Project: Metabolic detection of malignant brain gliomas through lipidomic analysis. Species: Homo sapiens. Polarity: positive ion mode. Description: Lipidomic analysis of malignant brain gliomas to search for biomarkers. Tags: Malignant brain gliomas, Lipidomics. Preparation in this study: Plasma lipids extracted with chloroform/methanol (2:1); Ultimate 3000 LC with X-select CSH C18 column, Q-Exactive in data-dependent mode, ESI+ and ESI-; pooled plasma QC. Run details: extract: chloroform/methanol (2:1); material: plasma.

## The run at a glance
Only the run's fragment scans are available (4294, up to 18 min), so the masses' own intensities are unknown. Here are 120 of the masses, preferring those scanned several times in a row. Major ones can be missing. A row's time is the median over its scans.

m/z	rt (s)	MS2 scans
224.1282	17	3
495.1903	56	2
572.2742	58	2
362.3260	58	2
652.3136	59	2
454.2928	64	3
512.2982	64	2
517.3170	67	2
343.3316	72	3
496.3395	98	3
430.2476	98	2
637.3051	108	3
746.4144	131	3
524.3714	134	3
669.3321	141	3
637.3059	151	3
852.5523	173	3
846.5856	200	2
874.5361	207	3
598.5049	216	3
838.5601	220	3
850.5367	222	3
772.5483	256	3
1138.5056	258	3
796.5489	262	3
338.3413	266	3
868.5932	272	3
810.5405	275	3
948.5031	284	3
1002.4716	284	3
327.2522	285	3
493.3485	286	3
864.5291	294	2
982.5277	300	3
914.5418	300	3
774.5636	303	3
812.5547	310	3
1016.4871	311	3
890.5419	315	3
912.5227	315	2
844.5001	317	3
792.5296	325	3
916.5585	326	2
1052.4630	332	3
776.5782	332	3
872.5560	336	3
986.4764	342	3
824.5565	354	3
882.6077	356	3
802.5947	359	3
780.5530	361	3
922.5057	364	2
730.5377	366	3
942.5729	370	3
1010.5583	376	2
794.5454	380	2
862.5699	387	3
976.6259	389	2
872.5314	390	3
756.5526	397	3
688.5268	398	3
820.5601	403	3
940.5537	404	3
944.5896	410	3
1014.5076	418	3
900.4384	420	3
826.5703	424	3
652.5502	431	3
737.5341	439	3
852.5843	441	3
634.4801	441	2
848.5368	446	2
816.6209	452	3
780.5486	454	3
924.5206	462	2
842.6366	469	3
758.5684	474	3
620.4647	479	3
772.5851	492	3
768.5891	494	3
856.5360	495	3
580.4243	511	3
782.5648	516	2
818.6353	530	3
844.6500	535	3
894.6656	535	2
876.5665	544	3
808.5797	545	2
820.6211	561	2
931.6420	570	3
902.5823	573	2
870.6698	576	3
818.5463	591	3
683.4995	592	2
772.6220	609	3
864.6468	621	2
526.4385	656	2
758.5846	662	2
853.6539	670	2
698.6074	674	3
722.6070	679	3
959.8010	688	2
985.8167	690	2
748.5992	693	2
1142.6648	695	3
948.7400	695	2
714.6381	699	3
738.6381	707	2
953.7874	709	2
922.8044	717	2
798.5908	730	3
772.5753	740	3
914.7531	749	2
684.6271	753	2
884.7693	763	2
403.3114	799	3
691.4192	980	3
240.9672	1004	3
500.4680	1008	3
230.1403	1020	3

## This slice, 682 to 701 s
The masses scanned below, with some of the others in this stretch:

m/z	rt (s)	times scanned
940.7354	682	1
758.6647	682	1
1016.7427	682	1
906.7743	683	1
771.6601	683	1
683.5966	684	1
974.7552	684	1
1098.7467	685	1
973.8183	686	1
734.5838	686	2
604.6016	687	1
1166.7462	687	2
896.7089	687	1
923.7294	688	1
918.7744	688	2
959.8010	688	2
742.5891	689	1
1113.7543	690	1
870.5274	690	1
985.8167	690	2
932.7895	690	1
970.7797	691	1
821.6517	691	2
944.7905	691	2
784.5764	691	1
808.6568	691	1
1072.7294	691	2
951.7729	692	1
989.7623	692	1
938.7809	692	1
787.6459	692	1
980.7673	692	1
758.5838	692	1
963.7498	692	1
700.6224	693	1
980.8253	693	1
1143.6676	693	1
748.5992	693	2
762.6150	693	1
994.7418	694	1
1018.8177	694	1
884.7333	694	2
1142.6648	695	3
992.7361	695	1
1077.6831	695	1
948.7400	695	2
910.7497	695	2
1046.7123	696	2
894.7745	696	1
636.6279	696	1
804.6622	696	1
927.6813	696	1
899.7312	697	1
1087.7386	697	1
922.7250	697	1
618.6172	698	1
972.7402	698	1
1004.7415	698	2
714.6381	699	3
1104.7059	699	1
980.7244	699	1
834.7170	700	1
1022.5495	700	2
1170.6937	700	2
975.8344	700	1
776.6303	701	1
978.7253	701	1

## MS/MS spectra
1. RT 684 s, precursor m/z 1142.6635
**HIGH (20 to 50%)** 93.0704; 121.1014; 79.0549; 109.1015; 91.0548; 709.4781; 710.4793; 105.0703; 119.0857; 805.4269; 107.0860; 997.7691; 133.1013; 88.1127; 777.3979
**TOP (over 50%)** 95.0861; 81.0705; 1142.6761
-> Fragments with one fitting formula: 133.1013 C10H13+, 121.1014 C9H13+, 119.0857 C9H11+, 109.1015 C8H13+, 107.0860 C8H11+, 105.0703 C8H9+, 95.0861 C7H11+, 93.0704 C7H9+, 91.0548 C7H7+, 88.1127 C5H14N+, 81.0705 C6H9+, 79.0549 C6H7+. Often a marker: 91.0548 (benzyl or tropylium); isomers are possible.

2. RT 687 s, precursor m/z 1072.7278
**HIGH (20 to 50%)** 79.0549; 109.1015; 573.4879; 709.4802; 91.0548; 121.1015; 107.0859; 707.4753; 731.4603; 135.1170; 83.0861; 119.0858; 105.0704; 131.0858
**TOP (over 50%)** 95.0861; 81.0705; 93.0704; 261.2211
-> Fragments with one fitting formula: 135.1170 C10H15+, 131.0858 C10H11+, 121.1015 C9H13+, 119.0858 C9H11+, 109.1015 C8H13+, 107.0859 C8H11+, 105.0704 C8H9+, 95.0861 C7H11+, 93.0704 C7H9+, 91.0548 C7H7+, 83.0861 C6H11+, 81.0705 C6H9+, 79.0549 C6H7+. Often a marker: 91.0548 (benzyl or tropylium); isomers are possible.

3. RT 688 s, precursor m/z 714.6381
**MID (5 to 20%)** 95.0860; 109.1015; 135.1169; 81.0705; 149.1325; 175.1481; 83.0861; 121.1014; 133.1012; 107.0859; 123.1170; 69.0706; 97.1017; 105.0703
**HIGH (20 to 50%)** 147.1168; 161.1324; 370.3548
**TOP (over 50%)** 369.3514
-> Tentative composition C46H84NO4+. (p = 0.76).
Peaks: m/z 69.0706 C5H9+; m/z 81.0705 C6H9+; m/z 83.0861 C6H11+; m/z 95.0860 C7H11+; m/z 97.1017 C7H13+; m/z 105.0703 C8H9+; m/z 107.0859 C8H11+; m/z 109.1015 C8H13+; m/z 121.1014 C9H13+; m/z 123.1170 C9H15+; m/z 133.1012 C10H13+; m/z 135.1169 C10H15+; m/z 147.1168 C11H15+; m/z 149.1325 C11H17+; m/z 161.1324 C12H17+; m/z 175.1481 C13H19+; m/z 369.3514 C27H45+

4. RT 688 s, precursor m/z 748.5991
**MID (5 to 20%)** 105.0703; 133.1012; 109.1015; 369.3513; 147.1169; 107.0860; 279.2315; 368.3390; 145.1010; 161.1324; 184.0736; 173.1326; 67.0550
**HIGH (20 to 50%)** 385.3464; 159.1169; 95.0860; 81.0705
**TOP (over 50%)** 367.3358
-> Fragments with one fitting formula: 147.1169 C11H15+, 133.1012 C10H13+, 109.1015 C8H13+, 107.0860 C8H11+, 105.0703 C8H9+, 95.0860 C7H11+, 81.0705 C6H9+, 67.0550 C5H7+.

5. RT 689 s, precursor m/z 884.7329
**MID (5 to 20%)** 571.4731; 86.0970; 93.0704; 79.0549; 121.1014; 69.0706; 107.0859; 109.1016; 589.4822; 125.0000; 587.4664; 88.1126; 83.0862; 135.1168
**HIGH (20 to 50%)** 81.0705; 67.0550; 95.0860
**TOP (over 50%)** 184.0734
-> Fragments with one fitting formula: 135.1168 C10H15+, 121.1014 C9H13+, 109.1016 C8H13+, 107.0859 C8H11+, 95.0860 C7H11+, 93.0704 C7H9+, 88.1126 C5H14N+, 86.0970 C5H12N+, 83.0862 C6H11+, 81.0705 C6H9+, 79.0549 C6H7+, 69.0706 C5H9+, 67.0550 C5H7+.

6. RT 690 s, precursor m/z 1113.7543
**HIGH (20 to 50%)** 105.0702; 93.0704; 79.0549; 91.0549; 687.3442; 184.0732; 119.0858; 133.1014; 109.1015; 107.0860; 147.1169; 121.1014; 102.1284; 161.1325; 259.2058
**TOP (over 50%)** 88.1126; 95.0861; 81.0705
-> Fragments with one fitting formula: 147.1169 C11H15+, 133.1014 C10H13+, 121.1014 C9H13+, 119.0858 C9H11+, 109.1015 C8H13+, 107.0860 C8H11+, 105.0702 C8H9+, 102.1284 C6H16N+, 95.0861 C7H11+, 93.0704 C7H9+, 91.0549 C7H7+, 88.1126 C5H14N+, 81.0705 C6H9+, 79.0549 C6H7+. Often a marker: 91.0549 (benzyl or tropylium); isomers are possible.

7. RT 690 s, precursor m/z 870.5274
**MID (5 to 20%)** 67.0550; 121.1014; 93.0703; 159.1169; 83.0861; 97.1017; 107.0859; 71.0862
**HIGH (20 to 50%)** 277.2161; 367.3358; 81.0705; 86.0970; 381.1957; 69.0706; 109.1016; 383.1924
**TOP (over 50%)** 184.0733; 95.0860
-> Fragments with one fitting formula: 121.1014 C9H13+, 109.1016 C8H13+, 107.0859 C8H11+, 97.1017 C7H13+, 95.0860 C7H11+, 93.0703 C7H9+, 86.0970 C5H12N+, 83.0861 C6H11+, 81.0705 C6H9+, 71.0862 C5H11+, 69.0706 C5H9+, 67.0550 C5H7+.

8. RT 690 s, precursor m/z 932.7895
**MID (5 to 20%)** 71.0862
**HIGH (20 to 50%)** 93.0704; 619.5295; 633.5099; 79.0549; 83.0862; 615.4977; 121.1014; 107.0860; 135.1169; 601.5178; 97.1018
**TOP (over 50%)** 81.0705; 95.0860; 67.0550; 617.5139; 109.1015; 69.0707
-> Tentative composition C57H106NO8+.
Peaks: m/z 67.0550 C5H7+; m/z 69.0707 C5H9+; m/z 71.0862 C5H11+; m/z 79.0549 C6H7+; m/z 81.0705 C6H9+; m/z 83.0862 C6H11+; m/z 93.0704 C7H9+; m/z 95.0860 C7H11+; m/z 97.1018 C7H13+; m/z 107.0860 C8H11+; m/z 109.1015 C8H13+; m/z 121.1014 C9H13+; m/z 135.1169 C10H15+; m/z 601.5178 C39H69O4+; m/z 615.4977 C39H67O5+; m/z 617.5139 C39H69O5+; m/z 619.5295 C39H71O5+; m/z 633.5099 C39H69O6+

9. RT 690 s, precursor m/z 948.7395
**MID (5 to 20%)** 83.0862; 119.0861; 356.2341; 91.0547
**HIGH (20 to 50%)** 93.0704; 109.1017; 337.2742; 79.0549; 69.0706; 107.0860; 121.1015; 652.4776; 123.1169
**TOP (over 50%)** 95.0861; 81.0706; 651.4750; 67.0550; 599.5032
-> Fragments with one fitting formula: 123.1169 C9H15+, 121.1015 C9H13+, 119.0861 C9H11+, 109.1017 C8H13+, 107.0860 C8H11+, 95.0861 C7H11+, 93.0704 C7H9+, 91.0547 C7H7+, 83.0862 C6H11+, 81.0706 C6H9+, 79.0549 C6H7+, 69.0706 C5H9+, 67.0550 C5H7+. Often a marker: 91.0547 (benzyl or tropylium); isomers are possible.

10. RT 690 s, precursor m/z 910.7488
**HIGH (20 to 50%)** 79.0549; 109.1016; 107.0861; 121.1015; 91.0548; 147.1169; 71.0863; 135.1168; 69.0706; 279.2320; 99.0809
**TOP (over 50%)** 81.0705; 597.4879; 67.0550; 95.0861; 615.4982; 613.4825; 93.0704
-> C57H100NO7+; most likely C57H96O7 as [M+NH4]+. No structure assigned. (p = 0.93). Class: Glycerolipids.
Peaks: m/z 67.0550 C5H7+; m/z 69.0706 C5H9+; m/z 71.0863 C5H11+; m/z 79.0549 C6H7+; m/z 81.0705 C6H9+; m/z 91.0548 C7H7+; m/z 93.0704 C7H9+; m/z 95.0861 C7H11+; m/z 99.0809 C6H11O+; m/z 107.0861 C8H11+; m/z 109.1016 C8H13+; m/z 121.1015 C9H13+; m/z 135.1168 C10H15+; m/z 147.1169 C11H15+; m/z 279.2320 C18H31O2+; m/z 597.4879 C39H65O4+; m/z 613.4825 C39H65O5+; m/z 615.4982 C39H67O5+

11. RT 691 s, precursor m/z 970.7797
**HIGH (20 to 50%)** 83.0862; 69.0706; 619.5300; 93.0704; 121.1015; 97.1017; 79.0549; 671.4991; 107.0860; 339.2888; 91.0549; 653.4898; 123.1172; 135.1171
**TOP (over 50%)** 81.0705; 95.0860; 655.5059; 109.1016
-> Fragments with one fitting formula: 135.1171 C10H15+, 123.1172 C9H15+, 121.1015 C9H13+, 109.1016 C8H13+, 107.0860 C8H11+, 97.1017 C7H13+, 95.0860 C7H11+, 93.0704 C7H9+, 91.0549 C7H7+, 83.0862 C6H11+, 81.0705 C6H9+, 79.0549 C6H7+, 69.0706 C5H9+. Often a marker: 91.0549 (benzyl or tropylium); isomers are possible.

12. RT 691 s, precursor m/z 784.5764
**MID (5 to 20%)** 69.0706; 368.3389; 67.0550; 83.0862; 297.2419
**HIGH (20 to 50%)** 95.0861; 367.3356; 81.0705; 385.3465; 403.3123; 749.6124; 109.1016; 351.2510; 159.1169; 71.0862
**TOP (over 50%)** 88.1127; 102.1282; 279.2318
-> Fragments with one fitting formula: 159.1169 C12H15+, 109.1016 C8H13+, 102.1282 C6H16N+, 95.0861 C7H11+, 88.1127 C5H14N+, 83.0862 C6H11+, 81.0705 C6H9+, 71.0862 C5H11+, 69.0706 C5H9+, 67.0550 C5H7+.

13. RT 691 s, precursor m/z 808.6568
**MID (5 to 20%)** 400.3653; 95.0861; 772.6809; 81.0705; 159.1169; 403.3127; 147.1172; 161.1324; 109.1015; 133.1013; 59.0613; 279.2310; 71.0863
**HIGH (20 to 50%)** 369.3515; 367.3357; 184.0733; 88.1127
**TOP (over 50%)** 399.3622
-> Mass differences fit HCl to 772.6809. Fragments with one fitting formula: 147.1172 C11H15+, 133.1013 C10H13+, 109.1015 C8H13+, 95.0861 C7H11+, 88.1127 C5H14N+, 81.0705 C6H9+, 71.0863 C5H11+, 59.0613 C2H7N2+.

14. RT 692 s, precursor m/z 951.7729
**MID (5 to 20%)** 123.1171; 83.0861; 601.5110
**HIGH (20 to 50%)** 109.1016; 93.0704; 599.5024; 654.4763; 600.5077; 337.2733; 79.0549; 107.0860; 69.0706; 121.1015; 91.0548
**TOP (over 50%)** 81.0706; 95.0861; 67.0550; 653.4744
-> Tentative composition C59H103N2O7+. Another ion of the same compound would help confirm this. (p = 0.70).
Peaks: m/z 67.0550 C5H7+; m/z 69.0706 C5H9+; m/z 79.0549 C6H7+; m/z 81.0706 C6H9+; m/z 83.0861 C6H11+; m/z 91.0548 C7H7+; m/z 93.0704 C7H9+; m/z 95.0861 C7H11+; m/z 107.0860 C8H11+; m/z 109.1016 C8H13+; m/z 121.1015 C9H13+; m/z 123.1171 C9H15+; m/z 654.4763 C40H64NO6+

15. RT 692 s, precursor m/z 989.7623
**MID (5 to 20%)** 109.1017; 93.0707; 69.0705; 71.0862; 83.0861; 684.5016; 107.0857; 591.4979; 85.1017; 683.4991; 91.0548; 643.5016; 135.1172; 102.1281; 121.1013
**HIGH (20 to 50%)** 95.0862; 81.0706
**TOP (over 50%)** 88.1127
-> Fragments with one fitting formula: 135.1172 C10H15+, 121.1013 C9H13+, 109.1017 C8H13+, 107.0857 C8H11+, 102.1281 C6H16N+, 95.0862 C7H11+, 93.0707 C7H9+, 91.0548 C7H7+, 88.1127 C5H14N+, 85.1017 C6H13+, 83.0861 C6H11+, 81.0706 C6H9+, 71.0862 C5H11+, 69.0705 C5H9+.

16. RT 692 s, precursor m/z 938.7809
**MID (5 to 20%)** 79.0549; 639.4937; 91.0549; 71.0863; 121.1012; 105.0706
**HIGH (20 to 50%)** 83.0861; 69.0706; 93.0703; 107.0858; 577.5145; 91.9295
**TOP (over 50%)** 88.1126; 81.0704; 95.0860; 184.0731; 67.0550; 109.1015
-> Fragments with one fitting formula: 121.1012 C9H13+, 109.1015 C8H13+, 107.0858 C8H11+, 105.0706 C8H9+, 95.0860 C7H11+, 93.0703 C7H9+, 91.0549 C7H7+, 88.1126 C5H14N+, 83.0861 C6H11+, 81.0704 C6H9+, 79.0549 C6H7+, 71.0863 C5H11+, 69.0706 C5H9+, 67.0550 C5H7+. Often a marker: 91.0549 (benzyl or tropylium); isomers are possible.

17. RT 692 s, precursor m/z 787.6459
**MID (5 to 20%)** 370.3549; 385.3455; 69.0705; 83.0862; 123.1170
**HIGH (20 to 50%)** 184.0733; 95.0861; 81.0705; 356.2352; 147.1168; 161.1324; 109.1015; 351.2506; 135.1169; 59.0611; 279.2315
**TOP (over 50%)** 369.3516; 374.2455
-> Fragments with one fitting formula: 135.1169 C10H15+, 123.1170 C9H15+, 109.1015 C8H13+, 95.0861 C7H11+, 83.0862 C6H11+, 81.0705 C6H9+, 69.0705 C5H9+, 59.0611 C2H7N2+.

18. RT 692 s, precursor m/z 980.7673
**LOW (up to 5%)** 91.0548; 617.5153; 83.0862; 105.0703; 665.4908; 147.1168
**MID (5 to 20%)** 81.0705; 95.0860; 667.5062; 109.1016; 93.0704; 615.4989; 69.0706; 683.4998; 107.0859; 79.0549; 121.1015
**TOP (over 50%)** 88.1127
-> Fragments with one fitting formula: 121.1015 C9H13+, 109.1016 C8H13+, 107.0859 C8H11+, 95.0860 C7H11+, 93.0704 C7H9+, 88.1127 C5H14N+, 81.0705 C6H9+, 79.0549 C6H7+, 69.0706 C5H9+.

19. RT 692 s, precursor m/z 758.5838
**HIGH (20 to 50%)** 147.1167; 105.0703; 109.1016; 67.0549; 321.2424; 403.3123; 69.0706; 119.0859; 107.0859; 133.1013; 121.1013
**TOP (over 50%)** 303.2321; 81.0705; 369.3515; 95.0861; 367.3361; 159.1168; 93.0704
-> Fragments with one fitting formula: 133.1013 C10H13+, 121.1013 C9H13+, 119.0859 C9H11+, 109.1016 C8H13+, 107.0859 C8H11+, 105.0703 C8H9+, 95.0861 C7H11+, 93.0704 C7H9+, 81.0705 C6H9+, 69.0706 C5H9+, 67.0549 C5H7+.

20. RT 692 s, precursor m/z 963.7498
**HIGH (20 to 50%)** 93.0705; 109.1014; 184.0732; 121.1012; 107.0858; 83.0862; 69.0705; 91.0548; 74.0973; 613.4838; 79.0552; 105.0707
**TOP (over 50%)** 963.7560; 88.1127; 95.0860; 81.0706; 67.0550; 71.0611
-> Fragments with one fitting formula: 121.1012 C9H13+, 109.1014 C8H13+, 107.0858 C8H11+, 105.0707 C8H9+, 95.0860 C7H11+, 93.0705 C7H9+, 91.0548 C7H7+, 88.1127 C5H14N+, 83.0862 C6H11+, 81.0706 C6H9+, 79.0552 C6H7+, 74.0973 C4H12N+, 71.0611 C3H7N2+, 69.0705 C5H9+, 67.0550 C5H7+. Often a marker: 91.0548 (benzyl or tropylium); isomers are possible.

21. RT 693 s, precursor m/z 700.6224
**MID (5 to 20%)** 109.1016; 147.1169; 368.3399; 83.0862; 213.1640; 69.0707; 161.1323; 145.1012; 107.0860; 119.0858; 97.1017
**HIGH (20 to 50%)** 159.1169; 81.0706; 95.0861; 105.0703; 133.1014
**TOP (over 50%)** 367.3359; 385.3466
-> C45H82NO4+; most likely C45H78O4 as [M+NH4]+. No structure assigned. (p = 0.96). Class: Steroids and steroid derivatives.
Peaks: m/z 69.0707 C5H9+; m/z 81.0706 C6H9+; m/z 83.0862 C6H11+; m/z 95.0861 C7H11+; m/z 97.1017 C7H13+; m/z 105.0703 C8H9+; m/z 107.0860 C8H11+; m/z 109.1016 C8H13+; m/z 119.0858 C9H11+; m/z 133.1014 C10H13+; m/z 145.1012 C11H13+; m/z 147.1169 C11H15+; m/z 159.1169 C12H15+; m/z 161.1323 C12H17+; m/z 213.1640 C16H21+; m/z 367.3359 C27H43+; m/z 385.3466 C27H45O+
Ranked candidates for C45H78O4 [M+NH4]+: 0.25 CCCCCCCCC1OC1CCCCCCCC(=O)OC1CCC2(C)C3CCC4(C)C(C(C)CCCC(C)C)CCC4C3CC3OC32C1; 0.05 CCCCCCC(O)CC=CCCCCCCCC(=O)OC1CC(O)CC2=CCC3C4CCC(C(C)CCCC(C)C)C4(C)CCC3C21C; 0.04 CCCCCCCCCCCCCC1COC(C(=O)OC2CCC3(C)C(=CCC4C3CCC3(C)C(C(C)CCCC(C)C)CCC43)C2)CO1; 0.66 not listed

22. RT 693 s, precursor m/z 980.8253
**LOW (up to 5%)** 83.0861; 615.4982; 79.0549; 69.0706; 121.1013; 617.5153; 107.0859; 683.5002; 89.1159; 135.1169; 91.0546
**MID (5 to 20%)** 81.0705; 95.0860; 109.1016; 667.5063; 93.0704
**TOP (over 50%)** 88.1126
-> Fragments with one fitting formula: 109.1016 C8H13+, 95.0860 C7H11+, 93.0704 C7H9+, 88.1126 C5H14N+, 81.0705 C6H9+.

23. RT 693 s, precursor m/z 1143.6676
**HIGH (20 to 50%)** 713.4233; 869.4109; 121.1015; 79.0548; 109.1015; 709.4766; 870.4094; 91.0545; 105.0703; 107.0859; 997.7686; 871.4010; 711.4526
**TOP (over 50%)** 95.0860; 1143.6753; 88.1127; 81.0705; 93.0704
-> Fragments with one fitting formula: 121.1015 C9H13+, 109.1015 C8H13+, 107.0859 C8H11+, 105.0703 C8H9+, 95.0860 C7H11+, 93.0704 C7H9+, 91.0545 C7H7+, 88.1127 C5H14N+, 81.0705 C6H9+, 79.0548 C6H7+. Often a marker: 91.0545 (benzyl or tropylium); isomers are possible.

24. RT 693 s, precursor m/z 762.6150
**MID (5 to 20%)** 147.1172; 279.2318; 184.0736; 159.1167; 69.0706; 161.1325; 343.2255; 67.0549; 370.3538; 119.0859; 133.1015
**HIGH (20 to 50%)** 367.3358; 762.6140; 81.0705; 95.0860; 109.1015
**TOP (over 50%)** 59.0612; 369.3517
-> Fragments with one fitting formula: 147.1172 C11H15+, 133.1015 C10H13+, 119.0859 C9H11+, 109.1015 C8H13+, 95.0860 C7H11+, 81.0705 C6H9+, 69.0706 C5H9+, 67.0549 C5H7+, 59.0612 C2H7N2+.

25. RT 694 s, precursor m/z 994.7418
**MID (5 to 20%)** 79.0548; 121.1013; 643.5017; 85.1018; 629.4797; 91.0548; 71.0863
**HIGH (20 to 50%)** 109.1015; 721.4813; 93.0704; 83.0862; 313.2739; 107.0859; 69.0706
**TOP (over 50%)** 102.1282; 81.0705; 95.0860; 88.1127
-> Fragments with one fitting formula: 121.1013 C9H13+, 109.1015 C8H13+, 107.0859 C8H11+, 102.1282 C6H16N+, 95.0860 C7H11+, 93.0704 C7H9+, 91.0548 C7H7+, 88.1127 C5H14N+, 85.1018 C6H13+, 83.0862 C6H11+, 81.0705 C6H9+, 79.0548 C6H7+, 71.0863 C5H11+, 69.0706 C5H9+. Often a marker: 91.0548 (benzyl or tropylium); isomers are possible.

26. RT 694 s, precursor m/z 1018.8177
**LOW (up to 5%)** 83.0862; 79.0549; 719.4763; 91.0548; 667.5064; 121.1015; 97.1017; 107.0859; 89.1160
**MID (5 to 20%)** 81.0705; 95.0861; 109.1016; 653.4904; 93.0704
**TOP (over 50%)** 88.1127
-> Fragments with one fitting formula: 109.1016 C8H13+, 95.0861 C7H11+, 93.0704 C7H9+, 88.1127 C5H14N+, 81.0705 C6H9+.

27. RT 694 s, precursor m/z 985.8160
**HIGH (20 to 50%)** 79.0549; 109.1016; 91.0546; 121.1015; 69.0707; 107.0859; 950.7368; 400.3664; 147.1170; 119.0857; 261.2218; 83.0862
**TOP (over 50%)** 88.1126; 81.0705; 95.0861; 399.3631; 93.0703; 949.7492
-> Tentative composition C60H109N2O8+. Another ion of the same compound would help confirm this. (p = 0.71).
Peaks: m/z 69.0707 C5H9+; m/z 79.0549 C6H7+; m/z 81.0705 C6H9+; m/z 83.0862 C6H11+; m/z 88.1126 C5H14N+; m/z 91.0546 C7H7+; m/z 93.0703 C7H9+; m/z 95.0861 C7H11+; m/z 107.0859 C8H11+; m/z 109.1016 C8H13+; m/z 119.0857 C9H11+; m/z 121.1015 C9H13+; m/z 147.1170 C11H15+; m/z 261.2218 C18H29O+; m/z 399.3631 C28H47O+

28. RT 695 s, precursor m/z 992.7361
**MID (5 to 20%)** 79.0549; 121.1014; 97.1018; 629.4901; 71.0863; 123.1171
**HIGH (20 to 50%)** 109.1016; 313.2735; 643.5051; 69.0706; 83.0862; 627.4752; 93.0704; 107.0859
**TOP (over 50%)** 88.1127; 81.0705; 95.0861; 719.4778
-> Fragments with one fitting formula: 123.1171 C9H15+, 121.1014 C9H13+, 109.1016 C8H13+, 107.0859 C8H11+, 97.1018 C7H13+, 95.0861 C7H11+, 93.0704 C7H9+, 88.1127 C5H14N+, 83.0862 C6H11+, 81.0705 C6H9+, 79.0549 C6H7+, 71.0863 C5H11+, 69.0706 C5H9+.

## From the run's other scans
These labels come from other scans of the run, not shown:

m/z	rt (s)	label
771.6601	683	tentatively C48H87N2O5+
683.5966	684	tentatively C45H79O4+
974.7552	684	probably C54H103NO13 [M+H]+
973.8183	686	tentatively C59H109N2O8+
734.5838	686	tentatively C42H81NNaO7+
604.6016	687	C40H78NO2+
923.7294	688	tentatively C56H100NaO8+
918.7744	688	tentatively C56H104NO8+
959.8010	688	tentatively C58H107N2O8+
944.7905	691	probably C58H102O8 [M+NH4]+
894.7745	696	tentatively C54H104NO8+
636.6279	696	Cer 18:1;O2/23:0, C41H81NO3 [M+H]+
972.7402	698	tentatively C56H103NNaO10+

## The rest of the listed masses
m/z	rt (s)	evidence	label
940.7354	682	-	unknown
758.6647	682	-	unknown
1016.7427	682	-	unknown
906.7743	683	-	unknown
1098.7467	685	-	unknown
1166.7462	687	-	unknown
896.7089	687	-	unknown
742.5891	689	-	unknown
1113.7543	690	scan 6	unknown
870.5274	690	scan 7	unknown
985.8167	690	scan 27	tentatively C60H109N2O8+
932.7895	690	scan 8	tentatively C57H106NO8+
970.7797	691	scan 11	unknown
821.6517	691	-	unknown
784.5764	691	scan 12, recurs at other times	unknown (perhaps background, or a peak's tail)
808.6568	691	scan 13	unknown
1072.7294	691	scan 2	unknown
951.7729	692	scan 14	tentatively C59H103N2O7+
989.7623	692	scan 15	unknown
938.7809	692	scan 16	unknown
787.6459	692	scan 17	unknown
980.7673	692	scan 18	unknown
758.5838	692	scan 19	unknown
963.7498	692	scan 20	unknown
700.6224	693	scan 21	probably C45H78O4 [M+NH4]+
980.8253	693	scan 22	unknown
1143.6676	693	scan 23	unknown
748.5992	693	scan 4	unknown
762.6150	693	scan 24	unknown
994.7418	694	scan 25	unknown
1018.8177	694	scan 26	unknown
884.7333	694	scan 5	unknown
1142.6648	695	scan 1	unknown
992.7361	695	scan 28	unknown
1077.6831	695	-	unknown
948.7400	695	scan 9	unknown
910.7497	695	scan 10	probably C57H96O7 [M+NH4]+
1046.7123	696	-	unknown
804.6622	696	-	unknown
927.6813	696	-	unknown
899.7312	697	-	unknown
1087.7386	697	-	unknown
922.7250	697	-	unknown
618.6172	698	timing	probably [M+H-H2O]+ of the molecule that gives 636.6279 (Cer 18:1;O2/23:0)
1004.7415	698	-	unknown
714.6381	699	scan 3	tentatively C46H84NO4+
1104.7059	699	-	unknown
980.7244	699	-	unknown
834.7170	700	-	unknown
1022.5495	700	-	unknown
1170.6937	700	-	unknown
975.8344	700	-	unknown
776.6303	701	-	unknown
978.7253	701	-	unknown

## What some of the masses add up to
- At 696 s, 2 masses probably come from one molecule, Cer 18:1;O2/23:0 (C41H81NO3): 636.6279 [M+H]+ and 618.6172 [M+H-H2O]+.